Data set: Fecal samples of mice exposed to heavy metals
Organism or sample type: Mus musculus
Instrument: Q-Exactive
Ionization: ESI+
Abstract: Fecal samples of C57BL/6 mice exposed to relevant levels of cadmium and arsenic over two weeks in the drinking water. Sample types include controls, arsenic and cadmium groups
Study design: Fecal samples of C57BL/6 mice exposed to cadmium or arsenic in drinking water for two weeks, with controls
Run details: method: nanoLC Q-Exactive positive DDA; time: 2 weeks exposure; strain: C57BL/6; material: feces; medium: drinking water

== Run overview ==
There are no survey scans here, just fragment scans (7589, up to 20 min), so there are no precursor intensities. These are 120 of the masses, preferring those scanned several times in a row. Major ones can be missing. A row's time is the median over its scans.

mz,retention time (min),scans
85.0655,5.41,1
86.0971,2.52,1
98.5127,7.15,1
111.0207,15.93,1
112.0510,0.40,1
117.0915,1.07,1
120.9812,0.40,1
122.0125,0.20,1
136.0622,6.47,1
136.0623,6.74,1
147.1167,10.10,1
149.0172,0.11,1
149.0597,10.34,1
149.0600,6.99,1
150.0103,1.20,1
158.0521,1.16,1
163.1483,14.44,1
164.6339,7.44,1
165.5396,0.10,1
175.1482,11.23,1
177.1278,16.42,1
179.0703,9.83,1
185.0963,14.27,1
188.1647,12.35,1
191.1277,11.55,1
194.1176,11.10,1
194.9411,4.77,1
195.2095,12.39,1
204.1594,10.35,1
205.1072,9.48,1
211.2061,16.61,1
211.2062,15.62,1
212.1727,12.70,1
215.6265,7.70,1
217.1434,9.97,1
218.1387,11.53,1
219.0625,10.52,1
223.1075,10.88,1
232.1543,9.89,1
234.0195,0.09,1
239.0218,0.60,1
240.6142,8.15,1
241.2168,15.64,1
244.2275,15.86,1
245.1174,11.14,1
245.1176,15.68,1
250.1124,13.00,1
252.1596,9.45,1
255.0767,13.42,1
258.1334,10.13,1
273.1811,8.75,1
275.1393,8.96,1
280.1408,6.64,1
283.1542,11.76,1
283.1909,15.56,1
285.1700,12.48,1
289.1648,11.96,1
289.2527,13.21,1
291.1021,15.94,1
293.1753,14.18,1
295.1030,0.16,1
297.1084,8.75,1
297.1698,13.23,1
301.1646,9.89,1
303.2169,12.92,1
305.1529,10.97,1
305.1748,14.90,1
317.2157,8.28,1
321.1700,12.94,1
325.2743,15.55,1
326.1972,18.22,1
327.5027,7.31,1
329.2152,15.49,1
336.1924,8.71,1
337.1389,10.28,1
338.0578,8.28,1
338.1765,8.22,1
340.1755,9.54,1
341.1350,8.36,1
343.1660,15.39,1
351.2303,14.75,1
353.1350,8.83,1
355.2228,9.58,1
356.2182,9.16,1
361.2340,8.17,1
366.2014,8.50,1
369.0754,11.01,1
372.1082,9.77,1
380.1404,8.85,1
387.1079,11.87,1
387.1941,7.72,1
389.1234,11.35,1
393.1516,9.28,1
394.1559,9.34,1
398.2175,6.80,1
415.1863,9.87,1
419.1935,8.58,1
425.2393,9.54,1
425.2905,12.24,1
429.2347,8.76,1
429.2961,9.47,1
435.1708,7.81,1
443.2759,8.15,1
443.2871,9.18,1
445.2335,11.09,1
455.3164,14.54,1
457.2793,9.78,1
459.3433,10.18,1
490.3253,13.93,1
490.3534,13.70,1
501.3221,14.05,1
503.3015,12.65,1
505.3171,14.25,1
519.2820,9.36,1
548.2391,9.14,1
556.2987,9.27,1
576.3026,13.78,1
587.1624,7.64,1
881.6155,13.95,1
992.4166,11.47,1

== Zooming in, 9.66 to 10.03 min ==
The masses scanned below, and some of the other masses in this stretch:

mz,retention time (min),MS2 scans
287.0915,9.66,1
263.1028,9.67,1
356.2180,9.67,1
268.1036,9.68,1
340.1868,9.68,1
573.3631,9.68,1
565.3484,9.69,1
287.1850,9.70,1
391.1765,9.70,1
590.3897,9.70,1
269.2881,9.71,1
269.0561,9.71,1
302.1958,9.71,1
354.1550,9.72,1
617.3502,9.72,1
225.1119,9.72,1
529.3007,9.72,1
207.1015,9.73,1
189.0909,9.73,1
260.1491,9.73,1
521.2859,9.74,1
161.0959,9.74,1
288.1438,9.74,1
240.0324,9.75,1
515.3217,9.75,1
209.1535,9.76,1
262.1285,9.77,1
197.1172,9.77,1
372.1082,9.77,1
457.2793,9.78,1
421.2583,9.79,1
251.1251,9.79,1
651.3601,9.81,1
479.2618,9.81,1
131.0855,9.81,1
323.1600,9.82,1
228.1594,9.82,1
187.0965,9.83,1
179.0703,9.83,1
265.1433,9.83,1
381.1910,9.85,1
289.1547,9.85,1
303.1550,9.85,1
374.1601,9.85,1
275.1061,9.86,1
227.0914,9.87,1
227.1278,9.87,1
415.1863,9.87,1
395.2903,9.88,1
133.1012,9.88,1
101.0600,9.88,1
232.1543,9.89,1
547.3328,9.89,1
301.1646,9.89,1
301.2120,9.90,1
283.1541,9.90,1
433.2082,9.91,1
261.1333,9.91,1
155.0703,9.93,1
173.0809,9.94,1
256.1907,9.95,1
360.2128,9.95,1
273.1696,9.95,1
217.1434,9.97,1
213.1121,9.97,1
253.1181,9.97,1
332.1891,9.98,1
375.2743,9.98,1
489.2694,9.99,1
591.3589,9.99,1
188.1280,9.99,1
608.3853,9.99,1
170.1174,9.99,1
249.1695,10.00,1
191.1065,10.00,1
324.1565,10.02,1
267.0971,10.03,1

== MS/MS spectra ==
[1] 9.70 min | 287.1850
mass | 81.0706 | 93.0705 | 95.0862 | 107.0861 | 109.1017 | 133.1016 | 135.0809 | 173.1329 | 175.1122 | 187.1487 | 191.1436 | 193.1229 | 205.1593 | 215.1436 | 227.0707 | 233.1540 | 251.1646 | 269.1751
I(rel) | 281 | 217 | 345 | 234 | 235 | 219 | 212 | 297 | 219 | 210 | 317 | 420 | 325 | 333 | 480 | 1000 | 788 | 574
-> Likely formula C15H26O5 ([M+H]+, ion C15H27O5+).
Fragment ions: m/z 269.1751 C15H25O4+ (loss of H2O); m/z 251.1646 C15H23O3+ (loss of 2 H2O); m/z 233.1540 C15H21O2+ (loss of 3 H2O); m/z 215.1436 C15H19O+; m/z 205.1593 C14H21O+; m/z 193.1229 C12H17O2+; m/z 191.1436 C13H19O+; m/z 187.1487 C14H19+; m/z 175.1122 C12H15O+; m/z 173.1329 C13H17+; m/z 135.0809 C9H11O+; m/z 133.1016 C10H13+; m/z 109.1017 C8H13+ (loss of C7H14O5); m/z 107.0861 C8H11+ (loss of C7H16O5); m/z 95.0862 C7H11+ (loss of C8H16O5); m/z 93.0705 C7H9+ (loss of C8H18O5); m/z 81.0706 C6H9+

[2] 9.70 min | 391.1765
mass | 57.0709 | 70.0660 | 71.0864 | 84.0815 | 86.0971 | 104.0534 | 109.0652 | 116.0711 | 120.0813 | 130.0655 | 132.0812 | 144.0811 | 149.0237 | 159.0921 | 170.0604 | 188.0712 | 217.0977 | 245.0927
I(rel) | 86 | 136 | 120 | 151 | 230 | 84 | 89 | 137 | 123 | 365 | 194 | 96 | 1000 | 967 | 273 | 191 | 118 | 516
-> Level 3: C22H22N4O3 | [M+H]+ | H-trp-trp-oh or isomer | NC(Cc1c[nH]c2ccccc12)C(=O)NC(Cc1c[nH]c2ccccc12)C(=O)O.
Fragment ions: m/z 245.0927 C13H13N2O3+ (loss of C9H10N2); m/z 217.0977 C12H13N2O2+ (loss of C10H10N2O); m/z 188.0712 C11H10NO2+; m/z 170.0604 C11H8NO+; m/z 159.0921 C10H11N2+; m/z 149.0237 C8H5O3+; m/z 144.0811 C10H10N+; m/z 132.0812 C9H10N+; m/z 130.0655 C9H8N+; m/z 120.0813 C8H10N+; m/z 116.0711 C5H10NO2+; m/z 86.0971 C5H12N+; m/z 84.0815 C5H10N+; m/z 71.0864 C5H11+; m/z 70.0660 C4H8N+; m/z 57.0709 C4H9+

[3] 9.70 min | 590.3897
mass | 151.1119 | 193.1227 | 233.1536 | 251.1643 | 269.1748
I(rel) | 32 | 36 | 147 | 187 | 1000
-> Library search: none. Candidate ion formulas, none certain: C30H56NO10+, score 0.65. Under C30H56NO10+: fragment formulas: 269.1748 C15H25O4+, 251.1643 C15H23O3+, 233.1536 C15H21O2+.

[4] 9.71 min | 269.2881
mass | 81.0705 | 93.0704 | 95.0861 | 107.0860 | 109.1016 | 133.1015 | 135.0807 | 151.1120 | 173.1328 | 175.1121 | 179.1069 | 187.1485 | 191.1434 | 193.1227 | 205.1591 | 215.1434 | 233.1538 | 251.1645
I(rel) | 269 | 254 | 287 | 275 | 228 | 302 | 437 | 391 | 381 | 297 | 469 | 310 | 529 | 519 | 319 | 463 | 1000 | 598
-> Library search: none. No confident formula.

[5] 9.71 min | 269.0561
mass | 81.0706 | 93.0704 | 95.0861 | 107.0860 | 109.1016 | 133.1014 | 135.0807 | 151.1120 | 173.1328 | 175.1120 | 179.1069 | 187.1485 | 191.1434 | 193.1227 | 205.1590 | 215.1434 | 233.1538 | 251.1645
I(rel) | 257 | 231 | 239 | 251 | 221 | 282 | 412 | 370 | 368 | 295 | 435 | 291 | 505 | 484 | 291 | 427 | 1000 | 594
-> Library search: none. No confident formula. Low-mass fragments fit 133.1014 C10H13+, 109.1016 C8H13+, 107.0860 C8H11+, 95.0861 C7H11+, 93.0704 C7H9+, 81.0706 C6H9+.

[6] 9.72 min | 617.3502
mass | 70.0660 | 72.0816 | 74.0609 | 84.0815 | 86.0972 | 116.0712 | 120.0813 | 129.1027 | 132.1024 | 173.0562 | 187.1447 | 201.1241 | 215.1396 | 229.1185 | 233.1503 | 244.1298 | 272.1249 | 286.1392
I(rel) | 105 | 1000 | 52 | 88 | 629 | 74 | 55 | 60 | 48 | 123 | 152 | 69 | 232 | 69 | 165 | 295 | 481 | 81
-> The ion is C27H49N6O10+.
Fragment ions: m/z 272.1249 C11H18N3O5+; m/z 244.1298 C10H18N3O4+; m/z 233.1503 C10H21N2O4+; m/z 229.1185 C10H17N2O4+; m/z 215.1396 C10H19N2O3+; m/z 201.1241 C9H17N2O3+; m/z 187.1447 C9H19N2O2+; m/z 173.0562 C6H9N2O4+; m/z 132.1024 C6H14NO2+; m/z 129.1027 C6H13N2O+; m/z 120.0813 C8H10N+; m/z 116.0712 C5H10NO2+; m/z 86.0972 C5H12N+; m/z 84.0815 C5H10N+; m/z 74.0609 C3H8NO+; m/z 72.0816 C4H10N+; m/z 70.0660 C4H8N+

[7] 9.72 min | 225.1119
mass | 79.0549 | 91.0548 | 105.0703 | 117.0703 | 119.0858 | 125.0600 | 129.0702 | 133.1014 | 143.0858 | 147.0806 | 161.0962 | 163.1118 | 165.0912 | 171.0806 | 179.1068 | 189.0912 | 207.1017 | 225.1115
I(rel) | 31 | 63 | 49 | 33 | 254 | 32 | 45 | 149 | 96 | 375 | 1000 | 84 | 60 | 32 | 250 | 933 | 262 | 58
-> The ion is C12H17O4+.
Fragment ions: m/z 225.1115 precursor; m/z 207.1017 C12H15O3+ (loss of H2O); m/z 189.0912 C12H13O2+ (loss of 2 H2O); m/z 179.1068 C11H15O2+ (loss of CH2O2); m/z 165.0912 C10H13O2+ (loss of C2H4O2); m/z 163.1118 C11H15O+ (loss of CH2O3); m/z 161.0962 C11H13O+ (loss of CH2O2 + H2O); m/z 147.0806 C10H11O+ (loss of C2H6O3); m/z 143.0858 C11H11+; m/z 133.1014 C10H13+ (loss of C2H4O4); m/z 129.0702 C10H9+; m/z 119.0858 C9H11+ (loss of C3H6O4); m/z 105.0703 C8H9+ (loss of C4H8O4); m/z 91.0548 C7H7+ (loss of C5H10O4)

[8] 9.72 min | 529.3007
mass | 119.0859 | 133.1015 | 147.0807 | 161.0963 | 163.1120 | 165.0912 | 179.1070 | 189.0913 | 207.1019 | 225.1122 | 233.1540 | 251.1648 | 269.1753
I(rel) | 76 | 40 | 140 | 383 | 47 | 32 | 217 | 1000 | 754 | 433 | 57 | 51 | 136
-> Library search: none. Candidate ion formulas, none certain: C27H45O10+, score 0.72. The first would be C27H44O10 as [M+H]+. Under C27H45O10+: fragments: 269.1753 C15H25O4+, 251.1648 C15H23O3+, 233.1540 C15H21O2+, 225.1122 C12H17O4+, 207.1019 C12H15O3+, 189.0913 C12H13O2+, 179.1070 C11H15O2+, 163.1120 C11H15O+, 161.0963 C11H13O+, 147.0807 C10H11O+, 119.0859 C9H11+.

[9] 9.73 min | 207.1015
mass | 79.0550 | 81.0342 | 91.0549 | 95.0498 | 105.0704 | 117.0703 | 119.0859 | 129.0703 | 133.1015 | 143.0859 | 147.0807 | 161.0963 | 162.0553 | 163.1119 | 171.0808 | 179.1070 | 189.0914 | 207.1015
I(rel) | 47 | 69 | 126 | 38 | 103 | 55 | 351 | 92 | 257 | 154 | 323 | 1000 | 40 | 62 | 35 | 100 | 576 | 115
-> The ion is C12H15O3+.
Fragment ions: m/z 207.1015 precursor; m/z 189.0914 C12H13O2+ (loss of H2O); m/z 179.1070 C11H15O2+ (loss of CO); m/z 163.1119 C11H15O+ (loss of CO2); m/z 161.0963 C11H13O+ (loss of CH2O2); m/z 147.0807 C10H11O+ (loss of C2H4O2); m/z 143.0859 C11H11+ (loss of CH2O2 + H2O); m/z 133.1015 C10H13+ (loss of C2H2O3); m/z 129.0703 C10H9+ (loss of C2H6O3); m/z 119.0859 C9H11+ (loss of C3H4O3); m/z 117.0703 C9H9+ (loss of C3H6O3); m/z 105.0704 C8H9+ (loss of C4H6O3); m/z 91.0549 C7H7+ (loss of C5H8O3); m/z 81.0342 C5H5O+ (loss of C7H10O2); m/z 79.0550 C6H7+ (loss of C6H8O3)

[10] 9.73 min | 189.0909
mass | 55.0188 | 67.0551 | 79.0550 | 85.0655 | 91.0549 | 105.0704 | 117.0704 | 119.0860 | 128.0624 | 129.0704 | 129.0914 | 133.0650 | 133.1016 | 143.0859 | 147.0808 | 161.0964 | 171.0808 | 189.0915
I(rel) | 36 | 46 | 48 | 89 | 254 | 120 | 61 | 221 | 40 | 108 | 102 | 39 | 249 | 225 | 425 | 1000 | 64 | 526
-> The ion is C12H13O2+.
Fragment ions: m/z 189.0915 precursor; m/z 171.0808 C12H11O+ (loss of H2O); m/z 161.0964 C11H13O+ (loss of CO); m/z 147.0808 C10H11O+ (loss of C2H2O); m/z 143.0859 C11H11+ (loss of CH2O2); m/z 133.1016 C10H13+ (loss of C2O2); m/z 129.0704 C10H9+ (loss of C2H4O2); m/z 119.0860 C9H11+ (loss of C3H2O2); m/z 117.0704 C9H9+ (loss of C3H4O2); m/z 105.0704 C8H9+ (loss of C4H4O2); m/z 91.0549 C7H7+ (loss of C5H6O2); m/z 85.0655 C5H9O+ (loss of C7H4O); m/z 79.0550 C6H7+ (loss of C6H6O2); m/z 67.0551 C5H7+ (loss of C7H6O2)

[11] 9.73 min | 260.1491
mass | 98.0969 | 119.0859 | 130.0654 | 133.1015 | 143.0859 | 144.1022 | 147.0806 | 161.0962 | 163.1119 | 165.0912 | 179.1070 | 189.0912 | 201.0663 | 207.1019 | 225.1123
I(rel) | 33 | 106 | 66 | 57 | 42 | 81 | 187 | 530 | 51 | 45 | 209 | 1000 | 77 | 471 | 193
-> The ion is C12H22NO5+.
Fragment ions: m/z 225.1123 C12H17O4+ (loss of H2O + NH3); m/z 207.1019 C12H15O3+ (loss of 2 H2O + NH3); m/z 189.0912 C12H13O2+; m/z 179.1070 C11H15O2+; m/z 165.0912 C10H13O2+; m/z 163.1119 C11H15O+; m/z 161.0962 C11H13O+; m/z 147.0806 C10H11O+; m/z 143.0859 C11H11+; m/z 133.1015 C10H13+; m/z 119.0859 C9H11+

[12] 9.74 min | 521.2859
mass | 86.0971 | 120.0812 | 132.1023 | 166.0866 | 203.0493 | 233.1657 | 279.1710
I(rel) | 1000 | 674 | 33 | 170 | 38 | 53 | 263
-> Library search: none. Candidate ion formulas, none certain: C27H41N2O8+, score 0.45. Low-mass fragments fit 120.0812 C8H10N+, 86.0971 C5H12N+.

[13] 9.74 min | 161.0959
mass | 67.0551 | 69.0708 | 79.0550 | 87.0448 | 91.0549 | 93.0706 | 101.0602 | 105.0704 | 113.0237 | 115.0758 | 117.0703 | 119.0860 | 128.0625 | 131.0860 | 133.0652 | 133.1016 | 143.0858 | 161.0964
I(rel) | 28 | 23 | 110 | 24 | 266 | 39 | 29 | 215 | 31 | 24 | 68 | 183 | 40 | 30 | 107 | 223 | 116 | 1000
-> The ion is C11H13O+.
Fragment ions: m/z 161.0964 precursor; m/z 143.0858 C11H11+ (loss of H2O); m/z 133.1016 C10H13+ (loss of CO); m/z 133.0652 C9H9O+ (loss of C2H4); m/z 131.0860 C10H11+ (loss of CH2O); m/z 128.0625 C10H8+•; m/z 119.0860 C9H11+ (loss of C2H2O); m/z 117.0703 C9H9+ (loss of C2H4O); m/z 105.0704 C8H9+ (loss of C3H4O); m/z 93.0706 C7H9+ (loss of C4H4O); m/z 91.0549 C7H7+ (loss of C4H6O); m/z 79.0550 C6H7+ (loss of C5H6O); m/z 69.0708 C5H9+ (loss of C6H4O); m/z 67.0551 C5H7+ (loss of C6H6O)

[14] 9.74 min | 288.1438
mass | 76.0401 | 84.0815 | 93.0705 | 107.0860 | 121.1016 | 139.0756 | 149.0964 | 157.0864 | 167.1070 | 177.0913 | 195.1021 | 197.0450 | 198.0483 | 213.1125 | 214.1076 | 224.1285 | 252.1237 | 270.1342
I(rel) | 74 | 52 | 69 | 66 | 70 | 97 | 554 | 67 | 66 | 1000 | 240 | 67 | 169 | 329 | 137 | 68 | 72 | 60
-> Likely formula C13H21NO6 ([M+H]+, ion C13H22NO6+). Class: Carboxylic acids and derivatives.
Fragment ions: m/z 270.1342 C13H20NO5+ (loss of H2O); m/z 252.1237 C13H18NO4+ (loss of 2 H2O); m/z 224.1285 C12H18NO3+ (loss of CH2O2 + H2O); m/z 214.1076 C10H16NO4+ (loss of C3H6O2); m/z 213.1125 C11H17O4+ (loss of C2H5NO2); m/z 195.1021 C11H15O3+ (loss of C2H7NO3); m/z 177.0913 C11H13O2+; m/z 167.1070 C10H15O2+ (loss of C3H7NO4); m/z 157.0864 C8H13O3+ (loss of C5H9NO3); m/z 149.0964 C10H13O+ (loss of C3H9NO5); m/z 139.0756 C8H11O2+ (loss of C5H11NO4); m/z 121.1016 C9H13+ (loss of C4H9NO6); m/z 107.0860 C8H11+ (loss of C5H11NO6); m/z 93.0705 C7H9+ (loss of C6H13NO6); m/z 84.0815 C5H10N+; m/z 76.0401 C2H6NO2+

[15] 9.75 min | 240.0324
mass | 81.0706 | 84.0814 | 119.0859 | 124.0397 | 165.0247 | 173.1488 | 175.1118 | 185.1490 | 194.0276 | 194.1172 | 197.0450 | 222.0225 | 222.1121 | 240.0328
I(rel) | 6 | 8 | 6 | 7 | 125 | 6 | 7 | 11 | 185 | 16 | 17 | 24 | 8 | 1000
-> Best ion formula, uncertain: C10H10NO4S+. This scan alone may not settle the call.
Fragment ions: m/z 240.0328 precursor; m/z 222.0225 C10H8NO3S+ (loss of H2O); m/z 194.0276 C9H8NO2S+ (loss of CH2O2); m/z 165.0247 C8H7NOS+•

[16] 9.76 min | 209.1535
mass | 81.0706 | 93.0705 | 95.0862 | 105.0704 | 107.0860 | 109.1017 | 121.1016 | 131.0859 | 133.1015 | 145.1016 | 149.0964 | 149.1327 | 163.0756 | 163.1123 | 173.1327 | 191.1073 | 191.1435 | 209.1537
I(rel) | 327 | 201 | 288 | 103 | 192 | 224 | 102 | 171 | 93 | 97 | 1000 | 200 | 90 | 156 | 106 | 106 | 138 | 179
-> The ion is C13H21O2+.
Fragment ions: m/z 209.1537 precursor; m/z 191.1435 C13H19O+ (loss of H2O); m/z 173.1327 C13H17+ (loss of 2 H2O); m/z 163.1123 C11H15O+ (loss of C2H6O); m/z 149.1327 C11H17+ (loss of C2H4O2); m/z 149.0964 C10H13O+ (loss of C3H8O); m/z 145.1016 C11H13+; m/z 133.1015 C10H13+ (loss of C3H8O2); m/z 131.0859 C10H11+; m/z 121.1016 C9H13+ (loss of C4H8O2); m/z 109.1017 C8H13+ (loss of C5H8O2); m/z 107.0860 C8H11+ (loss of C5H10O2); m/z 105.0704 C8H9+ (loss of C5H12O2); m/z 95.0862 C7H11+ (loss of C6H10O2); m/z 93.0705 C7H9+ (loss of C6H12O2); m/z 81.0706 C6H9+ (loss of C7H12O2)

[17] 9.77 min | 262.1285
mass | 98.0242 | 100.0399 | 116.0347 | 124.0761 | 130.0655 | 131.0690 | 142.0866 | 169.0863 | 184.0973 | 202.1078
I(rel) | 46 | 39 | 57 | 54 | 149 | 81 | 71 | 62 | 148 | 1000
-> Likely formula C11H19NO6 ([M+H]+, ion C11H20NO6+). Class: Carboxylic acids and derivatives.
Candidates for C11H19NO6 [M+H]+, with the chance of each: CC(=O)OCC(C)(C)C(O)C(=O)NCCC(=O)O (in silico), p=0.15; CC(=O)OC(=O)CCNC(=O)C(O)C(C)(C)CO, p=0.04; not listed, p=0.81
Fragment ions: m/z 202.1078 C9H16NO4+ (loss of C2H4O2); m/z 184.0973 C9H14NO3+ (loss of C2H6O3); m/z 169.0863 C9H13O3+ (loss of C2H7NO3); m/z 142.0866 C7H12NO2+ (loss of C4H8O4); m/z 130.0655 C9H8N+; m/z 124.0761 C7H10NO+ (loss of C4H10O5); m/z 116.0347 C4H6NO3+ (loss of C7H14O3); m/z 98.0242 C4H4NO2+ (loss of C7H16O4)

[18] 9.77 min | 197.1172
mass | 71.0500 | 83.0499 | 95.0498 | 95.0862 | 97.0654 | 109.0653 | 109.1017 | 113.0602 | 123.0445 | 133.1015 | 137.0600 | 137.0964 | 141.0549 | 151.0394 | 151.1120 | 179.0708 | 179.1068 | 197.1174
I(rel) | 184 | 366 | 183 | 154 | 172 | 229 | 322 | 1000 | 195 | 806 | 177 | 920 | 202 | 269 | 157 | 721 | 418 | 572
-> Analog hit: 3-hydroxy-4-decenoic acid | CCCCCC=CC(O)CC(=O)O | [M+H-H2O]+ | delta +27.9949 | +CO. Ion formula C11H17O3+. The formula is firmer than the structure.
Fragment ions: m/z 197.1174 precursor; m/z 179.1068 C11H15O2+ (loss of H2O); m/z 151.1120 C10H15O+ (loss of CH2O2); m/z 141.0549 C7H9O3+ (loss of C4H8); m/z 137.0964 C9H13O+ (loss of C2H4O2); m/z 137.0600 C8H9O2+ (loss of C3H8O); m/z 133.1015 C10H13+ (loss of CH2O2 + H2O); m/z 123.0445 C7H7O2+ (loss of C4H10O); m/z 113.0602 C6H9O2+ (loss of C5H8O); m/z 109.1017 C8H13+ (loss of C3H4O3); m/z 109.0653 C7H9O+ (loss of C4H8O2); m/z 97.0654 C6H9O+ (loss of C5H8O2); m/z 95.0862 C7H11+ (loss of C4H6O3); m/z 95.0498 C6H7O+ (loss of C5H10O2); m/z 83.0499 C5H7O+ (loss of C6H10O2); m/z 71.0500 C4H7O+ (loss of C7H10O2)

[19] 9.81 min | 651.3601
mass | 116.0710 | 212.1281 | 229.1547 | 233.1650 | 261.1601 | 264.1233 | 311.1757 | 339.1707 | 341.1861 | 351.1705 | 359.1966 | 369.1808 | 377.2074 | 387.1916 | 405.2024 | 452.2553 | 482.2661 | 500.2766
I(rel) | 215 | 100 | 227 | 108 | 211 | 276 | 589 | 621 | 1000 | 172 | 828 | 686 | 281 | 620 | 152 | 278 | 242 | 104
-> Likely formula C32H50N4O10 ([M+H]+, ion C32H51N4O10+). Class: Carboxylic acids and derivatives.
Candidates for C32H50N4O10 [M+H]+, with the chance of each: CC(C)CC(NC(=O)C(Cc1ccccc1)NCC(=O)C(O)C(O)C(O)CO)C(=O)NC(CC(C)C)C(=O)N1CCCC1C(=O)O (in silico), p=0.18; not listed, p=0.82
Fragment ions: m/z 500.2766 C27H38N3O6+ (loss of C5H13NO4); m/z 482.2661 C24H38N2O8+•; m/z 452.2553 C23H36N2O7+•; m/z 405.2024 C21H29N2O6+; m/z 387.1916 C21H27N2O5+; m/z 377.2074 C20H29N2O5+; m/z 369.1808 C21H25N2O4+; m/z 359.1966 C20H27N2O4+; m/z 351.1705 C21H23N2O3+; m/z 341.1861 C20H25N2O3+; m/z 339.1707 C20H23N2O3+; m/z 311.1757 C19H23N2O2+; m/z 264.1233 C14H18NO4+; m/z 261.1601 C15H21N2O2+; m/z 233.1650 C14H21N2O+; m/z 229.1547 C11H21N2O3+; m/z 116.0710 C5H10NO2+

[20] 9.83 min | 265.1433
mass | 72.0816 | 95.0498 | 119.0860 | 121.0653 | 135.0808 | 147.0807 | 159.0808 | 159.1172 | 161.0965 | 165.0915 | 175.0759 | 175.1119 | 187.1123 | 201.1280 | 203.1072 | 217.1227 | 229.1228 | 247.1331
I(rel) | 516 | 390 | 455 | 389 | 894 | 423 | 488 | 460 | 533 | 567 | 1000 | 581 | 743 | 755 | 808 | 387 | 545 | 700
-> The ion is C15H21O4+.
Fragment ions: m/z 247.1331 C15H19O3+ (loss of H2O); m/z 229.1228 C15H17O2+ (loss of 2 H2O); m/z 217.1227 C14H17O2+ (loss of CH4O2); m/z 203.1072 C13H15O2+ (loss of C2H6O2); m/z 201.1280 C14H17O+ (loss of CH2O2 + H2O); m/z 187.1123 C13H15O+ (loss of C2H6O3); m/z 175.1119 C12H15O+ (loss of C3H6O3); m/z 175.0759 C11H11O2+ (loss of C4H10O2); m/z 165.0915 C10H13O2+ (loss of C5H8O2); m/z 161.0965 C11H13O+ (loss of C4H8O3); m/z 159.1172 C12H15+ (loss of C3H6O4); m/z 159.0808 C11H11O+ (loss of C4H10O3); m/z 147.0807 C10H11O+ (loss of C5H10O3); m/z 135.0808 C9H11O+ (loss of C6H10O3); m/z 121.0653 C8H9O+ (loss of C7H12O3); m/z 119.0860 C9H11+ (loss of C6H10O4); m/z 95.0498 C6H7O+ (loss of C9H14O3)

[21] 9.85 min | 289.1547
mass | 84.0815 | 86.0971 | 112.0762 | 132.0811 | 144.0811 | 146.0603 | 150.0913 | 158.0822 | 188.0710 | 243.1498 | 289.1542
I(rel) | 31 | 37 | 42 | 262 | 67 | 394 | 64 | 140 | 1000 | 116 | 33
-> Level 3: related to the [M+H]+ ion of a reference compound, CC(O)CNC(Cc1c[nH]c2ccccc12)C(=O)O, with +C2H2 (+26.0157 Da). Likely C16H20N2O3, observed as [M+H]+. Probably C2H2 more (two carbons and a double bond); the site is not known. Treat the relationship as a lead only.
Fragment ions: m/z 289.1542 precursor; m/z 243.1498 C15H19N2O+ (loss of CH2O2); m/z 188.0710 C11H10NO2+ (loss of C5H11NO); m/z 158.0822 C7H12NO3+ (loss of C9H9N); m/z 146.0603 C9H8NO+ (loss of C7H13NO2); m/z 144.0811 C10H10N+ (loss of C6H11NO3); m/z 132.0811 C9H10N+ (loss of C7H11NO3); m/z 112.0762 C6H10NO+ (loss of C10H11NO2)

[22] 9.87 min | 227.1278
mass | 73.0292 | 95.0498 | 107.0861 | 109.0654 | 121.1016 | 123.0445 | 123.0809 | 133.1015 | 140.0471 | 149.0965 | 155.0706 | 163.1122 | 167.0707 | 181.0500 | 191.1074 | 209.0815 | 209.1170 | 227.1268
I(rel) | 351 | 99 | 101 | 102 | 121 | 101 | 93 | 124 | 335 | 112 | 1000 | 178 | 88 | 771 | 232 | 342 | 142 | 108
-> The ion is C12H19O4+. Possibly formed in the source.
Fragment ions: m/z 227.1268 precursor; m/z 191.1074 C12H15O2+ (loss of 2 H2O); m/z 167.0707 C9H11O3+ (loss of C3H8O); m/z 163.1122 C11H15O+ (loss of CH2O2 + H2O); m/z 155.0706 C8H11O3+ (loss of C4H8O); m/z 149.0965 C10H13O+ (loss of C2H6O3); m/z 140.0471 C7H8O3+•; m/z 133.1015 C10H13+ (loss of C2H6O4); m/z 123.0809 C8H11O+ (loss of C4H8O3); m/z 123.0445 C7H7O2+ (loss of C5H12O2); m/z 121.1016 C9H13+ (loss of C3H6O4); m/z 109.0654 C7H9O+ (loss of C5H10O3); m/z 107.0861 C8H11+ (loss of C4H8O4); m/z 95.0498 C6H7O+ (loss of C6H12O3); m/z 73.0292 C3H5O2+ (loss of C9H14O2)

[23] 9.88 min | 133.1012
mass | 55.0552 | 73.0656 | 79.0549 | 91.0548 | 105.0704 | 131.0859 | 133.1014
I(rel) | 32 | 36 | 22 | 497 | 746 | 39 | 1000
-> The ion is C10H13+.
Fragment ions: m/z 133.1014 precursor; m/z 105.0704 C8H9+ (loss of C2H4); m/z 91.0548 C7H7+ (loss of C3H6); m/z 55.0552 C4H7+ (loss of C6H6)

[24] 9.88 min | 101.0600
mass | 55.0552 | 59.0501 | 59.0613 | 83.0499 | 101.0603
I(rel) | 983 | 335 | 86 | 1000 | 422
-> The ion is C5H9O2+.
Fragment ions: m/z 101.0603 precursor; m/z 83.0499 C5H7O+ (loss of H2O); m/z 59.0501 C3H7O+ (loss of C2H2O); m/z 55.0552 C4H7+ (loss of CH2O2)

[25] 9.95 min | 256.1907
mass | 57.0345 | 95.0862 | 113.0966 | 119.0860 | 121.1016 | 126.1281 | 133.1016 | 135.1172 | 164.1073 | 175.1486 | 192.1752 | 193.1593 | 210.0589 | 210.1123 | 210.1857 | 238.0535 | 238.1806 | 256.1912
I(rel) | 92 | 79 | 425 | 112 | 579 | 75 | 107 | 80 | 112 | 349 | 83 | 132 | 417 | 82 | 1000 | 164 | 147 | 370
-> Likely formula C14H25NO3 ([M+H]+, ion C14H26NO3+).
Fragment ions: m/z 256.1912 precursor; m/z 238.1806 C14H24NO2+ (loss of H2O); m/z 210.1857 C13H24NO+ (loss of CH2O2); m/z 193.1593 C13H21O+ (loss of CH5NO2); m/z 192.1752 C13H22N+ (loss of CH2O2 + H2O); m/z 175.1486 C13H19+; m/z 135.1172 C10H15+ (loss of C4H11NO3); m/z 133.1016 C10H13+; m/z 126.1281 C8H16N+ (loss of C6H10O3); m/z 121.1016 C9H13+ (loss of C5H13NO3); m/z 119.0860 C9H11+; m/z 113.0966 C7H13O+ (loss of C7H13NO2); m/z 95.0862 C7H11+ (loss of C7H15NO3); m/z 57.0345 C3H5O+ (loss of C11H21NO2)

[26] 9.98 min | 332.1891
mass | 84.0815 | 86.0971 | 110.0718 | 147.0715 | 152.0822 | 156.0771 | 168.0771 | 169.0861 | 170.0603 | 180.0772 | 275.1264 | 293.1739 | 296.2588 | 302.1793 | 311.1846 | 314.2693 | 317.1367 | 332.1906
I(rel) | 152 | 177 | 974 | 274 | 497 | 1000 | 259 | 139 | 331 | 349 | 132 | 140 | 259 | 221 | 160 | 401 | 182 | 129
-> Best ion formula, uncertain: C16H30NO4S+. This scan alone may not settle the call.

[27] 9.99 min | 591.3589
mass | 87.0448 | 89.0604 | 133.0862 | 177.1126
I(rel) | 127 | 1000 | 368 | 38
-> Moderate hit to HO-PEG13-OH, OCCOCCOCCOCCOCCOCCOCCOCCOCCOCCOCCOCCOCCO; C26H54O14 as [M+H]+. The formula is firmer than the structure.
Fragment ions: m/z 177.1126 C8H17O4+; m/z 133.0862 C6H13O3+; m/z 89.0604 C4H9O2+; m/z 87.0448 C4H7O2+

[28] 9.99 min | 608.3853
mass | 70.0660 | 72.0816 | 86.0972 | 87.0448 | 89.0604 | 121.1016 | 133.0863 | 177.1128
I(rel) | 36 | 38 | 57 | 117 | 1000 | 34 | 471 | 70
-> Appears at about the same time as scan 27, and the two masses fit one molecule, C26H54O14, as [M+H]+ there and [M+NH4]+ here. The ion is then C26H58NO14+.
Fragment ions: m/z 177.1128 C8H17O4+; m/z 133.0863 C6H13O3+; m/z 89.0604 C4H9O2+; m/z 87.0448 C4H7O2+

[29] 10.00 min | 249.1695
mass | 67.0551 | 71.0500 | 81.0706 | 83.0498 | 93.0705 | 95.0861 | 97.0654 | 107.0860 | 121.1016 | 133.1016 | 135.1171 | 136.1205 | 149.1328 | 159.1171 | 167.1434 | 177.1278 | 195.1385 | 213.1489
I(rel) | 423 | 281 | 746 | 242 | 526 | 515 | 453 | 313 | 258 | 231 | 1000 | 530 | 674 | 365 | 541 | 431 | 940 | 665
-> The ion is C12H25O5+.
Fragment ions: m/z 213.1489 C12H21O3+ (loss of 2 H2O); m/z 195.1385 C12H19O2+ (loss of 3 H2O); m/z 177.1278 C12H17O+; m/z 167.1434 C11H19O+; m/z 159.1171 C12H15+; m/z 149.1328 C11H17+; m/z 135.1171 C10H15+; m/z 133.1016 C10H13+; m/z 121.1016 C9H13+; m/z 107.0860 C8H11+; m/z 97.0654 C6H9O+; m/z 95.0861 C7H11+; m/z 93.0705 C7H9+; m/z 83.0498 C5H7O+; m/z 81.0706 C6H9+; m/z 71.0500 C4H7O+ (loss of C8H18O4); m/z 67.0551 C5H7+

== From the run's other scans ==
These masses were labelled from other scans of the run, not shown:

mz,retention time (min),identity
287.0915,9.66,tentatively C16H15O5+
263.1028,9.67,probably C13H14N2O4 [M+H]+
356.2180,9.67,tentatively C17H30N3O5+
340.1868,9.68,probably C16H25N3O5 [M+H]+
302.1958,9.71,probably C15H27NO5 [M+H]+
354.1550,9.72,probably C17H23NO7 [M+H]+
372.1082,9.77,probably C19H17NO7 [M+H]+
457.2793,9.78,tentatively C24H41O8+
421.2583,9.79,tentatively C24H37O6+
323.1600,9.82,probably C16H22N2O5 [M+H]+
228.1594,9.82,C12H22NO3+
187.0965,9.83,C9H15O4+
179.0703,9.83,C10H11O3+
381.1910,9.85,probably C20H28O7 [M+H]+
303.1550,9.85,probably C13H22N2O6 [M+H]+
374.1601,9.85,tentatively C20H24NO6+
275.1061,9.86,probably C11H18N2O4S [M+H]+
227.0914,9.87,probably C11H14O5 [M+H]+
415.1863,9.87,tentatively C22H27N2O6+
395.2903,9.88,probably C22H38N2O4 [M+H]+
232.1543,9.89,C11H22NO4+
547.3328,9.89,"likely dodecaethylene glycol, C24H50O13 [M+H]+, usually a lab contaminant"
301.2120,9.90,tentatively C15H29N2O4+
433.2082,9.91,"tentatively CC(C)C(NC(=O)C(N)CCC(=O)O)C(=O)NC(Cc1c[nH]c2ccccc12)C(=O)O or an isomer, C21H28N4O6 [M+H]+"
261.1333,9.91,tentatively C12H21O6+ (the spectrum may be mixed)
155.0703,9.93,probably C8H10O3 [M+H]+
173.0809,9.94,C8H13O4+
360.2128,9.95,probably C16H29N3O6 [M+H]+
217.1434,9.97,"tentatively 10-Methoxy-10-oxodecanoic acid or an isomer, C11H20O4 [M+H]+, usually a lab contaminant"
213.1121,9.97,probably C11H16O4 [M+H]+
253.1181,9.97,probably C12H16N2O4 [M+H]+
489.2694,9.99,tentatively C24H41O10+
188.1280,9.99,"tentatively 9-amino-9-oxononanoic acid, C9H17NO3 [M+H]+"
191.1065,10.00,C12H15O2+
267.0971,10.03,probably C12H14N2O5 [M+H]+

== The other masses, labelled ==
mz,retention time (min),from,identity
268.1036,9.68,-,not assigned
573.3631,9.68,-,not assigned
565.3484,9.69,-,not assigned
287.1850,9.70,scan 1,probably C15H26O5 [M+H]+
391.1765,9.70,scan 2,"tentatively H-trp-trp-oh or an isomer, C22H22N4O3 [M+H]+"
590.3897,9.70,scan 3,not assigned
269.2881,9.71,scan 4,not assigned
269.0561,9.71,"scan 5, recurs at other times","not assigned (perhaps background, or a peak's tail)"
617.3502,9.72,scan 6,C27H49N6O10+
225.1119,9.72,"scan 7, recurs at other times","C12H17O4+ (perhaps background, or a peak's tail)"
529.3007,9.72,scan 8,not assigned
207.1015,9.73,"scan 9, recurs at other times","C12H15O3+ (perhaps background, or a peak's tail)"
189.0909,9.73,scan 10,C12H13O2+
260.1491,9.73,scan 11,C12H22NO5+
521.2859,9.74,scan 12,not assigned
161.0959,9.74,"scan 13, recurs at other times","C11H13O+ (perhaps background, or a peak's tail)"
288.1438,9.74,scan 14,probably C13H21NO6 [M+H]+
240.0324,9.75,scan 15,tentatively C10H10NO4S+
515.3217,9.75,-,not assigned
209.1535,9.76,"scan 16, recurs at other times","C13H21O2+ (perhaps background, or a peak's tail)"
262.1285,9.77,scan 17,probably C11H19NO6 [M+H]+
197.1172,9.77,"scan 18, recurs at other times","C11H17O3+ (perhaps background, or a peak's tail)"
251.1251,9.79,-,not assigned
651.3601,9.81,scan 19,probably C32H50N4O10 [M+H]+
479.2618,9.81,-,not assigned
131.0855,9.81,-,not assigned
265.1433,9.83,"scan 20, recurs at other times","C15H21O4+ (perhaps background, or a peak's tail)"
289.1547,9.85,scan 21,probably C16H20N2O3 [M+H]+
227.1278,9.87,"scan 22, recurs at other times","C12H19O4+ (perhaps background, or a peak's tail)"
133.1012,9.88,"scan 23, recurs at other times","C10H13+ (perhaps background, or a peak's tail)"
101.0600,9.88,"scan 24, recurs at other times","C5H9O2+ (perhaps background, or a peak's tail)"
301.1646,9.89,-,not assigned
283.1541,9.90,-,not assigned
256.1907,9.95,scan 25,probably C14H25NO3 [M+H]+
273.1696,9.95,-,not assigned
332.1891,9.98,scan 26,tentatively C16H30NO4S+
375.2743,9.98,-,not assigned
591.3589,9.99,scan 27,"tentatively HO-PEG13-OH or an isomer, C26H54O14 [M+H]+, usually a lab contaminant"
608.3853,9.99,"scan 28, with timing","probably [M+NH4]+ of the molecule that gives 591.3589 (tentatively HO-PEG13-OH or an isomer), usually a lab contaminant"
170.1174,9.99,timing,probably [M+H-H2O]+ of the molecule that gives 188.1280 (tentatively 9-amino-9-oxononanoic acid)
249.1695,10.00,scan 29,C12H25O5+
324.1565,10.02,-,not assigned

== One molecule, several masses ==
- At 9.99 min, 2 masses probably come from one molecule, tentatively HO-PEG13-OH or an isomer (C26H54O14), usually a lab contaminant: 591.3589 [M+H]+ and 608.3853 [M+NH4]+.
- At 9.99 min, 2 masses probably come from one molecule, tentatively 9-amino-9-oxononanoic acid (C9H17NO3): 188.1280 [M+H]+ and 170.1174 [M+H-H2O]+.